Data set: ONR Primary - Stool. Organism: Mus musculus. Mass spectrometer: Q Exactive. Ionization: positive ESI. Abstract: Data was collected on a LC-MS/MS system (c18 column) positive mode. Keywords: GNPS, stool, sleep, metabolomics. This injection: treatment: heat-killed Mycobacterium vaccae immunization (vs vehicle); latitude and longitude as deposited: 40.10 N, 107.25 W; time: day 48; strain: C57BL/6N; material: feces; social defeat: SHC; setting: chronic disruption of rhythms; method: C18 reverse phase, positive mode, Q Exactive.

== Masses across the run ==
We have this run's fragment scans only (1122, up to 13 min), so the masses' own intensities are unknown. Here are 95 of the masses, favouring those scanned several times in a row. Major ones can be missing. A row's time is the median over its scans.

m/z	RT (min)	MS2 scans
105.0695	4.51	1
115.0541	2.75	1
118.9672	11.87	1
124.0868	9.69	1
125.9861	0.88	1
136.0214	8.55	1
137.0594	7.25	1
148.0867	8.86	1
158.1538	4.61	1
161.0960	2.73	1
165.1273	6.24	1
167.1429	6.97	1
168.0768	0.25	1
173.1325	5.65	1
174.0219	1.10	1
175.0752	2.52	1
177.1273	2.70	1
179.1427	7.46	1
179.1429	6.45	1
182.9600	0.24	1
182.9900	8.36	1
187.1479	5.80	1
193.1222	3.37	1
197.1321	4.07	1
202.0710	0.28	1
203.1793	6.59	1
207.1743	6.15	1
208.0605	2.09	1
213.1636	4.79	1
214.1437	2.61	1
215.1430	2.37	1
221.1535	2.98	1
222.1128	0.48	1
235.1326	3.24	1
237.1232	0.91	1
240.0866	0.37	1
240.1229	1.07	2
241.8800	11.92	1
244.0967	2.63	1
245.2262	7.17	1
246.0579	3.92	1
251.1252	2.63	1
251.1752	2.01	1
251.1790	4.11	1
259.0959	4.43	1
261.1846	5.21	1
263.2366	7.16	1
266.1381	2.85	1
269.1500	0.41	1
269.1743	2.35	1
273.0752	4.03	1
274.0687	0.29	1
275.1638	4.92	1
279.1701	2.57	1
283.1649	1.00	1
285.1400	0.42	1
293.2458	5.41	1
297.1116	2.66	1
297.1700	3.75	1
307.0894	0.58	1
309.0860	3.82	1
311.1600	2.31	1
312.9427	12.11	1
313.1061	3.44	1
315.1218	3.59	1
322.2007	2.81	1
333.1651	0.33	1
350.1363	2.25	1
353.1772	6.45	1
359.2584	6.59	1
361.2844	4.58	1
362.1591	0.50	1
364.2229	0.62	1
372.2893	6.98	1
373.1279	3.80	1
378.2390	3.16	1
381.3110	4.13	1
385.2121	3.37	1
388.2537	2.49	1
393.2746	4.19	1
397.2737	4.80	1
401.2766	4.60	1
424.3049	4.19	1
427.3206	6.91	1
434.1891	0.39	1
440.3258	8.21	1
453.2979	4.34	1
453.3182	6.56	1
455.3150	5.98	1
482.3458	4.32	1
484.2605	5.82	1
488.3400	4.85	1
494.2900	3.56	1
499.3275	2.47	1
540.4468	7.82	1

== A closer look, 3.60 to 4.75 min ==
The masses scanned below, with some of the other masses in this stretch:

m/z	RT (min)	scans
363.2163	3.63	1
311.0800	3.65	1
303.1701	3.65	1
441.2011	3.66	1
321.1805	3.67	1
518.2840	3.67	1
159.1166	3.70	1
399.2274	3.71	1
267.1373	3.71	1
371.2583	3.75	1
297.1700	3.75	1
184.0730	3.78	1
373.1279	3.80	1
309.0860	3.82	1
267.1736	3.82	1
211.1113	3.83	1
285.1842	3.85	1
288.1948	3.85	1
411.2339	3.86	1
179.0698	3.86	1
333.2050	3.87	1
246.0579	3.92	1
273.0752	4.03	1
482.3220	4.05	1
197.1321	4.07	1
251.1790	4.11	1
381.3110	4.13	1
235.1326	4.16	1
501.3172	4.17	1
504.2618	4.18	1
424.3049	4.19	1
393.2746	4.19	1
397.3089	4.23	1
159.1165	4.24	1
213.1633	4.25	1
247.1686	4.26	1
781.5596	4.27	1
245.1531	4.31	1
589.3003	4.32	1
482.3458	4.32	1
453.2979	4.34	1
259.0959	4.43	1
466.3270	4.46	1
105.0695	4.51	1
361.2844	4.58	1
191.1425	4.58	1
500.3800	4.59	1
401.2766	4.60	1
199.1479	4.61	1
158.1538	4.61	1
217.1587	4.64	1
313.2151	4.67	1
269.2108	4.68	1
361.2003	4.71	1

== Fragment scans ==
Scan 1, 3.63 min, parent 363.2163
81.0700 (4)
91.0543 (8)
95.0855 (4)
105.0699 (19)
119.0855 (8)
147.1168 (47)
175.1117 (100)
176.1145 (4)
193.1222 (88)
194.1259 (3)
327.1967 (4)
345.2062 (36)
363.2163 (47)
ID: The ion is C21H31O5+.
Fragment ions: 91.0543 C7H7+; 95.0855 C7H11+; 105.0699 C8H9+; 119.0855 C9H11+; 147.1168 C11H15+; 175.1117 C12H15O+; 193.1222 C12H17O2+; 327.1967 C21H27O3+; 345.2062 C21H29O4+; 363.2163 precursor
Candidates for C21H30O5 [M+H]+, with the chance of each: Poststerone, CC(=O)C1CCC2(O)C3=CC(=O)C4CC(O)C(O)CC4(C)C3CCC12C 12%; Chaetopenoid D, CCC(C=CC=CC(=O)OC1C=CC2=CC(O)C(O)CC2(C)C1C)CO 11%; other 77%

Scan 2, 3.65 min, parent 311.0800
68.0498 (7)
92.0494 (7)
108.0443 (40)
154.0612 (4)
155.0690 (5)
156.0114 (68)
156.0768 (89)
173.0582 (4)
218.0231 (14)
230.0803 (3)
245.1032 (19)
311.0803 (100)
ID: Level 2: Sulfadimethoxine | C12H14N4O4S | [M+H]+ | COc1cc(NS(=O)(=O)c2ccc(N)cc2)nc(OC)n1 The spectrum does not separate it from Sulfadoxine (COc1ncnc(NS(=O)(=O)c2ccc(N)cc2)c1OC). Belongs to Benzene and substituted derivatives.
Fragment ions: 92.0494 C6H6N+; 108.0443 C6H6NO+; 154.0612 C6H8N3O2+; 156.0114 C6H6NO2S+; 156.0768 C6H10N3O2+; 218.0231 C6H8N3O4S+; 245.1032 C12H13N4O2+; 311.0803 precursor

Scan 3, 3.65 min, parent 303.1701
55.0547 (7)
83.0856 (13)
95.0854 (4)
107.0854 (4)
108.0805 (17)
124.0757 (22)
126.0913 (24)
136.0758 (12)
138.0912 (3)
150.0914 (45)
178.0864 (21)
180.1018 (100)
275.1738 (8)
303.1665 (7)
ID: The ion is C17H23N2O3+.
Fragment ions: 55.0547 C4H7+; 83.0856 C6H11+; 95.0854 C7H11+; 108.0805 C7H10N+; 124.0757 C7H10NO+; 126.0913 C7H12NO+; 136.0758 C8H10NO+; 150.0914 C9H12NO+; 178.0864 C10H12NO2+; 180.1018 C10H14NO2+

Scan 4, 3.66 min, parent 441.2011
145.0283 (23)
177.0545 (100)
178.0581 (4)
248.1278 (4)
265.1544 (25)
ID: C24H28N2O6, seen as [M+H]+. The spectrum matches Diferuloyl putrescine, C(CCNC(=O)C=Cc1ccc(O)c(OC)c1)CNC(=O)C=Cc1ccc(O)c(OC)c1 (MSI level 2). (Benzenoids / Phenols).
Fragment ions: 145.0283 C9H5O2+; 177.0545 C10H9O3+ feruloyl acylium; 248.1278 C14H18NO3+ (*CCCCNC(=O)C=Cc1ccc(O)c(OC)c1); 265.1544 C14H21N2O3+ (*NCCCCNC(=O)C=Cc1ccc(O)c(OC)c1)

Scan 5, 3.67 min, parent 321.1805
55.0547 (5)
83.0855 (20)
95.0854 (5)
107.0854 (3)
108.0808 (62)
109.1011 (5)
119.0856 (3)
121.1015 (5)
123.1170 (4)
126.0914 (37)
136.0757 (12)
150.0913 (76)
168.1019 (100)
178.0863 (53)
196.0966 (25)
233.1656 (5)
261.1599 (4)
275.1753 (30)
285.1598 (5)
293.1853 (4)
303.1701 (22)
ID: C17H25N2O4+; most likely C17H24N2O4 as [M+H]+. No structure assigned.
Fragment ions: 55.0547 C4H7+; 83.0855 C6H11+; 95.0854 C7H11+; 108.0808 C7H10N+; 109.1011 C8H13+; 121.1015 C9H13+; 123.1170 C9H15+; 126.0914 C7H12NO+; 136.0757 C8H10NO+; 150.0913 C9H12NO+; 168.1019 C9H14NO2+; 178.0863 C10H12NO2+; 196.0966 C10H14NO3+; 233.1656 C14H21N2O+; 275.1753 C16H23N2O2+; 285.1598 C17H21N2O2+; 303.1701 C17H23N2O3+

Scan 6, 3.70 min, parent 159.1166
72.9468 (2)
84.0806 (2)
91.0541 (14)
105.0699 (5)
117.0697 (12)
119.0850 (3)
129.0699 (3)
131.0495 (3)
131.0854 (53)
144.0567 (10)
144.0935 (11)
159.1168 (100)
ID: The ion is C12H15+.
Fragment ions: 91.0541 C7H7+; 105.0699 C8H9+; 117.0697 C9H9+; 119.0850 C9H11+; 129.0699 C10H9+; 131.0854 C10H11+; 144.0935 C11H12+•; 159.1168 precursor

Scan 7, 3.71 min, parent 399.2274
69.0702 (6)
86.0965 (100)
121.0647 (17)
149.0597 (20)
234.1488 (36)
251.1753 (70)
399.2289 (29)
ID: C23H31N2O4+; most likely C23H30N2O4 as [M+H]+. No structure assigned. Class: Phenols.
Fragment ions: 69.0702 C5H9+; 86.0965 C5H12N+; 121.0647 C8H9O+; 149.0597 C9H9O2+; 234.1488 C14H20NO2+; 251.1753 C14H23N2O2+; 399.2289 precursor

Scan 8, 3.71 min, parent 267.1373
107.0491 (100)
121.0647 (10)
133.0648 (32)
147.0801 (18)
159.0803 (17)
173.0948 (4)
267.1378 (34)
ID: The ion is C18H19O2+.
Fragment ions: 107.0491 C7H7O+; 121.0647 C8H9O+; 133.0648 C9H9O+; 147.0801 C10H11O+; 159.0803 C11H11O+; 267.1378 precursor

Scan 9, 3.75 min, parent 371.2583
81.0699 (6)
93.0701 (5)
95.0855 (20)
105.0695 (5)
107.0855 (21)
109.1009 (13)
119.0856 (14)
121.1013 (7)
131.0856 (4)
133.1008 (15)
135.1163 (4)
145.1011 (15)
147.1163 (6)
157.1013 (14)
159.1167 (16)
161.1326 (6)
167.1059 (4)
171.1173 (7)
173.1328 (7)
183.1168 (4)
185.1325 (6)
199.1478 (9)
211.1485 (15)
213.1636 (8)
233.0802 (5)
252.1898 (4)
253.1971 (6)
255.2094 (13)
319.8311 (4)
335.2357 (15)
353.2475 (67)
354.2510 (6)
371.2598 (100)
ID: The ion is C24H35O3+. Class: Steroids and steroid derivatives.
Fragment ions: 81.0699 C6H9+; 93.0701 C7H9+; 95.0855 C7H11+; 105.0695 C8H9+; 107.0855 C8H11+; 109.1009 C8H13+; 119.0856 C9H11+; 121.1013 C9H13+; 131.0856 C10H11+; 133.1008 C10H13+; 135.1163 C10H15+; 145.1011 C11H13+; 147.1163 C11H15+; 157.1013 C12H13+; 159.1167 C12H15+; 161.1326 C12H17+; 167.1059 C10H15O2+; 171.1173 C13H15+; 173.1328 C13H17+; 183.1168 C14H15+; 185.1325 C14H17+; 199.1478 C15H19+; 211.1485 C16H19+; 213.1636 C16H21+; 335.2357 C24H31O+; 353.2475 C24H33O2+; 371.2598 precursor

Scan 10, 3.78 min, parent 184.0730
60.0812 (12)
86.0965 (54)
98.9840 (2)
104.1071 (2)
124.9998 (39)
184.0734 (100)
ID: The ion is C5H15NO4P+.
Fragment ions: 60.0812 C3H10N+; 86.0965 C5H12N+; 124.9998 C2H6O4P+; 184.0734 precursor

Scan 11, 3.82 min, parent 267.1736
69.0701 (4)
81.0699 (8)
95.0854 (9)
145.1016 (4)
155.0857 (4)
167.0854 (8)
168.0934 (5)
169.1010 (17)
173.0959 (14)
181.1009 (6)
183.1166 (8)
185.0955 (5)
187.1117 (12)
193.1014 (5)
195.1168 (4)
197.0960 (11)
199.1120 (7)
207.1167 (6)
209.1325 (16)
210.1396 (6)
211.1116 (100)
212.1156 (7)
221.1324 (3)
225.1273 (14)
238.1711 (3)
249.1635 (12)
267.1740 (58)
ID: The ion is C19H23O+.
Fragment ions: 81.0699 C6H9+; 95.0854 C7H11+; 145.1016 C11H13+; 155.0857 C12H11+; 167.0854 C13H11+; 169.1010 C13H13+; 173.0959 C12H13O+; 181.1009 C14H13+; 183.1166 C14H15+; 185.0955 C13H13O+; 187.1117 C13H15O+; 193.1014 C15H13+; 197.0960 C14H13O+; 199.1120 C14H15O+; 207.1167 C16H15+; 209.1325 C16H17+; 211.1116 C15H15O+; 225.1273 C16H17O+; 249.1635 C19H21+; 267.1740 precursor

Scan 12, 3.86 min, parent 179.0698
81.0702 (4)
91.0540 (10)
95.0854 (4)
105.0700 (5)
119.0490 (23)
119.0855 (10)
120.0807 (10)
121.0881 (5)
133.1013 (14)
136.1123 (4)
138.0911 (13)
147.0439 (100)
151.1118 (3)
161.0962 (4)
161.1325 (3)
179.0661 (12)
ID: Losses from the precursor: CH4O to 147.0439, C2H4O2 to 119.0490. Formula candidates: C10H11O3+ 0.67. Under C10H11O3+: assigned ions: 147.0439 C9H7O2+, 119.0490 C8H7O+, 105.0700 C8H9+, 91.0540 C7H7+, 81.0702 C6H9+. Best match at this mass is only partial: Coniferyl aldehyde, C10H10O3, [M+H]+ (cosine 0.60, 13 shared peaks).

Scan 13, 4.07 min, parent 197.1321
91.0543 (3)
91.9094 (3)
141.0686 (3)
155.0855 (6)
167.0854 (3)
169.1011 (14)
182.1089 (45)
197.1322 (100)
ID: The ion is C15H17+.
Fragment ions: 91.0543 C7H7+; 155.0855 C12H11+; 167.0854 C13H11+; 169.1011 C13H13+; 182.1089 C14H14+•; 197.1322 precursor

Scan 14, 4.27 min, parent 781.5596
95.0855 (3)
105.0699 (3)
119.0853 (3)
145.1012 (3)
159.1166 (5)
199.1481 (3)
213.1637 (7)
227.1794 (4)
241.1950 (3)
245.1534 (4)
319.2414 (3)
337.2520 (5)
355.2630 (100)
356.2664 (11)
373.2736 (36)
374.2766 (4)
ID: The ion is C48H77O8+. Class: Steroids and steroid derivatives.
Fragment ions: 159.1166 C12H15+; 213.1637 C16H21+; 227.1794 C17H23+; 337.2520 C24H33O+; 355.2630 C24H35O2+; 373.2736 C24H37O3+

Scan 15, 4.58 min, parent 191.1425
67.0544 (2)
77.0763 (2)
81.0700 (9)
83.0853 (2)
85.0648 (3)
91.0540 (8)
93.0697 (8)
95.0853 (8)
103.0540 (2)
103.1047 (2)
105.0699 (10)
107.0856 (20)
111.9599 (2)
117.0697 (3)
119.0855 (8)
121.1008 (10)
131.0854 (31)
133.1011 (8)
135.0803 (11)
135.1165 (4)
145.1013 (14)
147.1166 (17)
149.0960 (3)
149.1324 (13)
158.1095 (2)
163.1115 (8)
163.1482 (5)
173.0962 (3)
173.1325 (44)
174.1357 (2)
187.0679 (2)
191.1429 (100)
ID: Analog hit: 5-hydroxyculmorin | CC1(C)C(O)CCC2(C)C3C(O)CC2(C)C(O)C31 | [M+H-2H2O]+ | delta -28.0313 | -C2H4. Ion formula C13H19O+. Treat the relationship as a lead only.
Fragment ions: 67.0544 C5H7+; 81.0700 C6H9+; 83.0853 C6H11+; 91.0540 C7H7+; 93.0697 C7H9+; 95.0853 C7H11+; 103.0540 C8H7+; 105.0699 C8H9+; 107.0856 C8H11+; 117.0697 C9H9+; 119.0855 C9H11+; 121.1008 C9H13+; 131.0854 C10H11+; 133.1011 C10H13+; 135.0803 C9H11O+; 135.1165 C10H15+; 145.1013 C11H13+; 147.1166 C11H15+; 149.0960 C10H13O+; 149.1324 C11H17+; 163.1115 C11H15O+; 163.1482 C12H19+; 173.1325 C13H17+; 191.1429 precursor

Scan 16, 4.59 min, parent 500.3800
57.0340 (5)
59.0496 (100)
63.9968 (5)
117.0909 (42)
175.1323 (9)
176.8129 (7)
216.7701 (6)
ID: [M+NH4]+ of C24H50O9, probably PPG (8), CC(O)COC(C)COC(C)COC(C)COC(C)COC(C)COC(C)COC(C)CO. Class: Organooxygen compounds.
Fragment ions: 57.0340 C3H5O+; 59.0496 C3H7O+; 117.0909 C6H13O2+; 175.1323 C9H19O3+
Candidates for C24H50O9 [M+NH4]+, with the chance of each: PPG (8), CC(O)COC(C)COC(C)COC(C)COC(C)COC(C)COC(C)COC(C)CO 71%; CC(O)COC(C)COC(C)COC(C)COCC(C)OCC(C)OCC(C)OCC(C)O 6%; other 23%

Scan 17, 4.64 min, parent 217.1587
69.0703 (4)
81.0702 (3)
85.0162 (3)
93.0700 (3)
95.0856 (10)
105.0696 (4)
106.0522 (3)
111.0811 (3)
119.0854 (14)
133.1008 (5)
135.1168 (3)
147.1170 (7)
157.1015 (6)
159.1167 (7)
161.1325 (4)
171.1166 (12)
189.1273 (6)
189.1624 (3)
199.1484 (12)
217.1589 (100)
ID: The ion is C15H21O+.
Fragment ions: 69.0703 C5H9+; 81.0702 C6H9+; 93.0700 C7H9+; 95.0856 C7H11+; 105.0696 C8H9+; 111.0811 C7H11O+; 119.0854 C9H11+; 133.1008 C10H13+; 135.1168 C10H15+; 147.1170 C11H15+; 157.1015 C12H13+; 159.1167 C12H15+; 161.1325 C12H17+; 171.1166 C13H15+; 189.1273 C13H17O+; 199.1484 C15H19+; 217.1589 precursor

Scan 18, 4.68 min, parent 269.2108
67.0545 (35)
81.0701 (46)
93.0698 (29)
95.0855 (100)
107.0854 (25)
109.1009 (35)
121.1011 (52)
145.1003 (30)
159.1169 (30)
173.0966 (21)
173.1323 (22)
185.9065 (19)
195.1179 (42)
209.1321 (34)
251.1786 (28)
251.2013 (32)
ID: The ion is C16H29O3+.
Fragment ions: 67.0545 C5H7+; 81.0701 C6H9+; 93.0698 C7H9+; 95.0855 C7H11+; 107.0854 C8H11+; 109.1009 C8H13+; 121.1011 C9H13+; 145.1003 C11H13+; 173.1323 C13H17+; 251.2013 C16H27O2+

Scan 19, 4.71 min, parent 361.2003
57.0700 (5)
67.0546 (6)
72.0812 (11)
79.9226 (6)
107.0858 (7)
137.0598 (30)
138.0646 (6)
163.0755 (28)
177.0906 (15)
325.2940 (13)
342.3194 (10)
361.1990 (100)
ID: The ion is C21H29O5+.
Fragment ions: 57.0700 C4H9+; 67.0546 C5H7+; 107.0858 C8H11+; 137.0598 C8H9O2+; 163.0755 C10H11O2+; 177.0906 C11H13O2+; 361.1990 precursor
Candidates for C21H28O5 [M+H]+, with the chance of each: COc1cc(CCCCC(O)CCc2ccc(O)c(OC)c2)ccc1O 11%; COc1cc(CCC(O)CC(O)CCc2ccc(O)c(C)c2)ccc1O 5%; COc1ccc(CC(C)C(C)Cc2cc(O)c(OC)c(OC)c2)cc1O 5%; other 79%

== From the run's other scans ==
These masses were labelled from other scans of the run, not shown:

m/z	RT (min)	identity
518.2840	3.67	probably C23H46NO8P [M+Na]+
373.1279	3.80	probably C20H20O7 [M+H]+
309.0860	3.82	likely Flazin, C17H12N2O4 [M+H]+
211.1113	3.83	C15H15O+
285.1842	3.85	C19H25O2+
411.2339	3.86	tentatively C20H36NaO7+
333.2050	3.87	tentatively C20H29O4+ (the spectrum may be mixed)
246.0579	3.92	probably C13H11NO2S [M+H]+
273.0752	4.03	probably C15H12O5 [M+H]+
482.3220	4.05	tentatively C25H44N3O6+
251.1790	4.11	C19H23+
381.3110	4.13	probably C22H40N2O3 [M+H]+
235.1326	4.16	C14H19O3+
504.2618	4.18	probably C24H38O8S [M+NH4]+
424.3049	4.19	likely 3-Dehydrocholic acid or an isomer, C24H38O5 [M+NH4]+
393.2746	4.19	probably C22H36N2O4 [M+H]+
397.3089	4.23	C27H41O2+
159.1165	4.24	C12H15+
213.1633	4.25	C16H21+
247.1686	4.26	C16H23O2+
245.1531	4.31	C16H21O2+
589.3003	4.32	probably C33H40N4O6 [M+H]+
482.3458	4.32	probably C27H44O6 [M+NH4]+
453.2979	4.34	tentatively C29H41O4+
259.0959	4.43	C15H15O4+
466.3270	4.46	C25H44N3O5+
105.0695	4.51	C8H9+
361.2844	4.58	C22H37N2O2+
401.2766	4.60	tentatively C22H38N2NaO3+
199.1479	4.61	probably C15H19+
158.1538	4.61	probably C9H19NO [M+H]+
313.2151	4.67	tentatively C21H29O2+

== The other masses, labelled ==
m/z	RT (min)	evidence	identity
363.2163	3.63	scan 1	C21H31O5+
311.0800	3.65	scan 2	putatively Sulfadimethoxine or an isomer, C12H14N4O4S [M+H]+, often an added standard
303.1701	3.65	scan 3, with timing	probably [M+H-H2O]+ of the molecule that gives 321.1805 (C17H24N2O4)
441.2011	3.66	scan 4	putatively Diferuloyl putrescine, C24H28N2O6 [M+H]+
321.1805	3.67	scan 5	probably C17H24N2O4 [M+H]+
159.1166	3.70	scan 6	C12H15+
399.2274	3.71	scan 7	probably C23H30N2O4 [M+H]+
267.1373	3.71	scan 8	C18H19O2+
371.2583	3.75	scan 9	C24H35O3+
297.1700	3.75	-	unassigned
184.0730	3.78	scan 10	C5H15NO4P+
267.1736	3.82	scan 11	C19H23O+
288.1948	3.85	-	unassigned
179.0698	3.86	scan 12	unassigned
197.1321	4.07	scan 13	C15H17+
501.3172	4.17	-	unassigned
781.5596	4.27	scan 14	C48H77O8+
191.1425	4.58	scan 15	C13H19O+
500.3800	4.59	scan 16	likely PPG (8), C24H50O9 [M+NH4]+, usually a lab contaminant
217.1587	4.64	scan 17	C15H21O+
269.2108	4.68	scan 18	C16H29O3+
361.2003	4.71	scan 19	C21H29O5+

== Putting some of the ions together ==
- At 3.67 min, 2 masses probably come from one molecule, C17H24N2O4: 321.1805 [M+H]+ and 303.1701 [M+H-H2O]+.